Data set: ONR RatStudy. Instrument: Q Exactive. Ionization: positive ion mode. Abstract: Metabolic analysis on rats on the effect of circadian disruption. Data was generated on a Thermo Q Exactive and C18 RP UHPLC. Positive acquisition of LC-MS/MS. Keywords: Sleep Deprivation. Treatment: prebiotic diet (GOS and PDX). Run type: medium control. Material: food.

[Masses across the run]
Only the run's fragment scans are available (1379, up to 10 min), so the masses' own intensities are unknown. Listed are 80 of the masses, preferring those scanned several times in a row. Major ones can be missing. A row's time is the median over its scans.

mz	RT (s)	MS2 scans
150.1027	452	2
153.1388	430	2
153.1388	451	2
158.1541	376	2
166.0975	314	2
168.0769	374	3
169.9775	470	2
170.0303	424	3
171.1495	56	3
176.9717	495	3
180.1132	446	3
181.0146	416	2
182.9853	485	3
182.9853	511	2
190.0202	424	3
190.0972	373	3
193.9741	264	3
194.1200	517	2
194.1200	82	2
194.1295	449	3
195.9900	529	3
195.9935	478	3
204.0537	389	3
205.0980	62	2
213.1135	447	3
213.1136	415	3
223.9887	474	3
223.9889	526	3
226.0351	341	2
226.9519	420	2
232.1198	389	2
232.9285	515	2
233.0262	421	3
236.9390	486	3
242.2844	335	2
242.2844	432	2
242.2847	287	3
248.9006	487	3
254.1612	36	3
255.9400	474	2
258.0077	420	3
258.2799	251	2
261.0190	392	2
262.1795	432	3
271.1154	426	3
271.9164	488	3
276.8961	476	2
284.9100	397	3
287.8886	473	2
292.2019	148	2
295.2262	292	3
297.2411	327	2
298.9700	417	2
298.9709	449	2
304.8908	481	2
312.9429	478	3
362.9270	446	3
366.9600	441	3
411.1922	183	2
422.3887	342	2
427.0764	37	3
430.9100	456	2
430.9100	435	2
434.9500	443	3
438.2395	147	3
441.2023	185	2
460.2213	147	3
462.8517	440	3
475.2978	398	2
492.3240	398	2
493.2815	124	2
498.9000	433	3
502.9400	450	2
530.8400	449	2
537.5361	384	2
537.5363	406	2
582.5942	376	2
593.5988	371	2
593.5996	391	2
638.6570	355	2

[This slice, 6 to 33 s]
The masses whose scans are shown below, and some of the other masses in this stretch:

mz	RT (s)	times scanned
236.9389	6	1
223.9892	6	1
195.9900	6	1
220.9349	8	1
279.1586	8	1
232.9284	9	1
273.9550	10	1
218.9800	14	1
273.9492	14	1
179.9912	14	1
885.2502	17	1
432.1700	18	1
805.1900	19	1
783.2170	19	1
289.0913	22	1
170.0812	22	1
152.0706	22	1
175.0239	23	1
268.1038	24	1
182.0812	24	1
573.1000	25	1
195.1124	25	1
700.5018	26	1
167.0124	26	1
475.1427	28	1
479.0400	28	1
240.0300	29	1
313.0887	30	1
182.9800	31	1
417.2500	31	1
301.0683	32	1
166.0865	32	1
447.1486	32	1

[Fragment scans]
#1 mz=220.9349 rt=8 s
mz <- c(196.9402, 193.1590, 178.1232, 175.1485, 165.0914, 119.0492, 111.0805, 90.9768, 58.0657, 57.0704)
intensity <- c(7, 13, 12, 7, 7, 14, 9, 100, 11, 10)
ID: Unknown.

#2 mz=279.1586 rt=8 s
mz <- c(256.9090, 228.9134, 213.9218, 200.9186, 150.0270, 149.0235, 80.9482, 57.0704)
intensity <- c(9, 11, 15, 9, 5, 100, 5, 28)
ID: C16H23O4+; most likely C16H22O4 as [M+H]+. No structure assigned. This scan alone may not settle the call. (p = 0.79).
Structure candidates for C16H22O4 [M+H]+, most likely first: Octyl hydrogen phthalate, CCCCCCCCOC(=O)c1ccccc1C(=O)O (20%); Diisobutyl phthalate, CC(C)COC(=O)c1ccccc1C(=O)OCC(C)C (8%); Dibutyl phthalate, CCCCOC(=O)c1ccccc1C(=O)OCCCC (4%); 2-Methyl butyl propyl phthalate, CCCOC(=O)c1ccccc1C(=O)OCC(C)CC (4%); something else (64%)

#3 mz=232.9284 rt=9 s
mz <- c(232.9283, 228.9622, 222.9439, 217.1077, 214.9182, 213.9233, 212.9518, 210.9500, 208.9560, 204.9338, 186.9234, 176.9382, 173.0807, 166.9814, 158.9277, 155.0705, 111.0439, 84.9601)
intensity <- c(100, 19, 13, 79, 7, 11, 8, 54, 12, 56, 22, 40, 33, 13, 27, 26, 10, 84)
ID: Reads as inorganic or metal-containing ion. (p = 0.80)

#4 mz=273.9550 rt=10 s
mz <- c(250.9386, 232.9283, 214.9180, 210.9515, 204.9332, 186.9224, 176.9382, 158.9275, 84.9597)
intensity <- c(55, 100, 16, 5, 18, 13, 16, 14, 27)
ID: Reads as inorganic or metal-containing ion. (p = 0.80)

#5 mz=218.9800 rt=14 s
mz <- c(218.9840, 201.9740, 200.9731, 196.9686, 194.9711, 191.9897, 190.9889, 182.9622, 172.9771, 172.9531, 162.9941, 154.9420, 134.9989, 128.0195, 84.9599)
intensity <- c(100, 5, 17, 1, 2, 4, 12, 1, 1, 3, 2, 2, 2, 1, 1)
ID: Reads as inorganic or metal-containing ion. This scan alone may not settle the call. (p = 0.78)

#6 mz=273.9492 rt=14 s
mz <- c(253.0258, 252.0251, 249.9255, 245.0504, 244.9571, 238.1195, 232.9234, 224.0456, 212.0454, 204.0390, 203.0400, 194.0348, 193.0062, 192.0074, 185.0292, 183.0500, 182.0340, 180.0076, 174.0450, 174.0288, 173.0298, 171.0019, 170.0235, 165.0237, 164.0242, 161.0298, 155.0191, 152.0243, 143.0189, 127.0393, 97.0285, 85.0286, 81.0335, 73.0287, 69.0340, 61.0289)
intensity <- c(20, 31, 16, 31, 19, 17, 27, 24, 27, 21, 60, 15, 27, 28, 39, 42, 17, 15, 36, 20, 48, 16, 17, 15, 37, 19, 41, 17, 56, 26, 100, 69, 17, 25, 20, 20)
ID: Reads as inorganic or metal-containing ion. This scan alone may not settle the call. (p = 0.75)

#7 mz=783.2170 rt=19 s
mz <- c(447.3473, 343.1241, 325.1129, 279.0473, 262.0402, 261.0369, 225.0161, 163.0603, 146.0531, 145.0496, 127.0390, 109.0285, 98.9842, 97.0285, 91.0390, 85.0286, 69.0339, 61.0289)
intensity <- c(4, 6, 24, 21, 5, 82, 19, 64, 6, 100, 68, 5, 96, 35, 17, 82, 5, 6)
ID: Low-mass fragments fit 91.0390 C3H7O3+, 85.0286 C4H5O2+, 61.0289 C2H5O2+.

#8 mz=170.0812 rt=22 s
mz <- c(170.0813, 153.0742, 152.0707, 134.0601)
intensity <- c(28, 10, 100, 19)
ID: Neutral losses: H2O to 152.0707, 2 H2O to 134.0601. Assigned ions: 152.0707 C8H10NO2+, 134.0601 C8H8NO+. [M+H]+ of C8H11NO3, probably pyridoxine, Cc1ncc(CO)c(CO)c1O. (p = 0.90). Class: Pyridines and derivatives.
Structure candidates for C8H11NO3 [M+H]+, most likely first: pyridoxine, Cc1ncc(CO)c(CO)c1O (90%); something else (10%)

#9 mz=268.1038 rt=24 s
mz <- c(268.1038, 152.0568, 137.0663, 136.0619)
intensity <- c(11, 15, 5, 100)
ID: Neutral losses: C5H8O4 to 136.0619. Assigned ions: 152.0568 C5H6N5O+, 136.0619 C5H6N5+. Tentatively Adenosine, Nc1ncnc2c1ncn2C1OC(CO)C(O)C1O (C10H13N5O4, [M+H]+). (p = 0.68). Class: Purine nucleosides.
Structure candidates for C10H13N5O4 [M+H]+, most likely first: Adenosine, Nc1ncnc2c1ncn2C1OC(CO)C(O)C1O (68%); something else (32%)

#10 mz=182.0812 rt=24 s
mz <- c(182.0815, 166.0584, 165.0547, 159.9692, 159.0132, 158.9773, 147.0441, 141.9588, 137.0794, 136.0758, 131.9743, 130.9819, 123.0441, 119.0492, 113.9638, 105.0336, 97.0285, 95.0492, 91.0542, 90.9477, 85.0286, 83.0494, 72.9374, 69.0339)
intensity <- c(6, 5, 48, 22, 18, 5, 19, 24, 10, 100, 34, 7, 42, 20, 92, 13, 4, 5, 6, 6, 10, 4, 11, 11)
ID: Neutral losses: NH3 to 165.0547, H2O + NH3 to 147.0441, CH2O2 to 136.0758. Assigned ions: 165.0547 C9H9O3+, 136.0758 C8H10NO+, 123.0441 C7H7O2+, 119.0492 C8H7O+. [M+H]+ of C9H11NO3, probably Tyrosine, NC(Cc1ccc(O)cc1)C(=O)O. (p = 0.75).
Structure candidates for C9H11NO3 [M+H]+, most likely first: Tyrosine, NC(Cc1ccc(O)cc1)C(=O)O (75%); something else (25%)

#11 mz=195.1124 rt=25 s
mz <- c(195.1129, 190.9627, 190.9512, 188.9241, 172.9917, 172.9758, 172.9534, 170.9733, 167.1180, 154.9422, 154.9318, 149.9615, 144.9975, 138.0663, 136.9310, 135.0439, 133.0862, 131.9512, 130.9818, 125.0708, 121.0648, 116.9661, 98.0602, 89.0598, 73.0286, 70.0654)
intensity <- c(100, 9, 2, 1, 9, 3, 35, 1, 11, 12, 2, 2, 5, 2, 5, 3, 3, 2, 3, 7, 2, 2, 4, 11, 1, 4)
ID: Neutral losses: CO to 167.1180. Ion formula probably C10H15N2O2+. This scan alone may not settle the call.

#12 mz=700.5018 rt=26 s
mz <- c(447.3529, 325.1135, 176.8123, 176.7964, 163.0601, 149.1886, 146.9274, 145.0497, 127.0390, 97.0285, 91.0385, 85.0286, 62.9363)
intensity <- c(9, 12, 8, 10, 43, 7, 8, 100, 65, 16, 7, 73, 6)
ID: Low-mass fragments fit 97.0285 C5H5O2+, 91.0385 C3H7O3+, 85.0286 C4H5O2+.

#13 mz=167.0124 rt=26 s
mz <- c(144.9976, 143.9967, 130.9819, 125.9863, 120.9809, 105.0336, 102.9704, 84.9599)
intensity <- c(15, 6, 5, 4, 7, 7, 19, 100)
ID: Reads as inorganic or metal-containing ion. (p = 0.80)

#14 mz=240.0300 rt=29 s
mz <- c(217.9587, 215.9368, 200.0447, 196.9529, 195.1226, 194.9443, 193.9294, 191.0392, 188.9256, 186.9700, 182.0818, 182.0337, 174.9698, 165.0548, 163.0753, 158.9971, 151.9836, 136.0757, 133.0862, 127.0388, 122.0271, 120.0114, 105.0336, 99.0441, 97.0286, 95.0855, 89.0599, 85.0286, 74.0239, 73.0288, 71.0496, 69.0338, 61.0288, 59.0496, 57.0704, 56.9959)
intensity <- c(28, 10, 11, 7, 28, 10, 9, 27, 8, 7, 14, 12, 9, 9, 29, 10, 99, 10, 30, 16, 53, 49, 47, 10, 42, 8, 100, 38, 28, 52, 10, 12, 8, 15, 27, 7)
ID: Low-mass fragments fit 89.0599 C4H9O2+, 85.0286 C4H5O2+, 74.0239 C2H4NO2+, 73.0288 C3H5O2+, 59.0496 C3H7O+.

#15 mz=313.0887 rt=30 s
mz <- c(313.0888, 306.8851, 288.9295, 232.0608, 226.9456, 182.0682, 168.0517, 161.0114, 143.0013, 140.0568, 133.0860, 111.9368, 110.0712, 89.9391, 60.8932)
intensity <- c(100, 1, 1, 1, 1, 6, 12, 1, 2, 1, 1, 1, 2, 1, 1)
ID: Ion formula probably C12H18NaO8+. Another ion of the same compound would help confirm this.

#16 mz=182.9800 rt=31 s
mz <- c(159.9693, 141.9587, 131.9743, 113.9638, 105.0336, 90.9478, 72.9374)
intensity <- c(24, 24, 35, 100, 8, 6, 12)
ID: Reads as inorganic or metal-containing ion. (p = 0.80)

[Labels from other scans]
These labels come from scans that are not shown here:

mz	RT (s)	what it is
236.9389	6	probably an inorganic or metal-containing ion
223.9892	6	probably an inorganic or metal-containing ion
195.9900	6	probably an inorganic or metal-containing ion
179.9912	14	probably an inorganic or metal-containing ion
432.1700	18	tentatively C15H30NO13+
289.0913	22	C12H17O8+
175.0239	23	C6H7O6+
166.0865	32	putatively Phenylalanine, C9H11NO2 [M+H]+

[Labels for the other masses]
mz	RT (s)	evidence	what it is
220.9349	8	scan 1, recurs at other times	unknown (perhaps background, or a peak's tail)
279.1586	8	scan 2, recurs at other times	probably C16H22O4 [M+H]+ (perhaps background, or a peak's tail)
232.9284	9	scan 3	probably an inorganic or metal-containing ion
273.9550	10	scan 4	probably an inorganic or metal-containing ion
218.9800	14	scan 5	probably an inorganic or metal-containing ion
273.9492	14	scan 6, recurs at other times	probably an inorganic or metal-containing ion (perhaps background, or a peak's tail)
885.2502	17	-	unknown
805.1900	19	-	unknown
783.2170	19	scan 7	unknown
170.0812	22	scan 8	likely pyridoxine, C8H11NO3 [M+H]+
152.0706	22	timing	probably [M+H-H2O]+ of the molecule that gives 170.0812 (likely pyridoxine)
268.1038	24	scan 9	tentatively Adenosine, C10H13N5O4 [M+H]+
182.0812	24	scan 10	likely Tyrosine, C9H11NO3 [M+H]+
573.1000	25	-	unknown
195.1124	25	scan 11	tentatively C10H15N2O2+
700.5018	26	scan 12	unknown
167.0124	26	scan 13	probably an inorganic or metal-containing ion
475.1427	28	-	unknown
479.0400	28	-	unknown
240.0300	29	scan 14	unknown
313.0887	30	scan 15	tentatively C12H18NaO8+
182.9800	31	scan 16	probably an inorganic or metal-containing ion
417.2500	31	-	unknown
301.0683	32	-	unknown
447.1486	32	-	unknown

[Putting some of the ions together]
- At 22 s, 2 masses probably come from one molecule, likely pyridoxine (C8H11NO3): 170.0812 [M+H]+ and 152.0706 [M+H-H2O]+.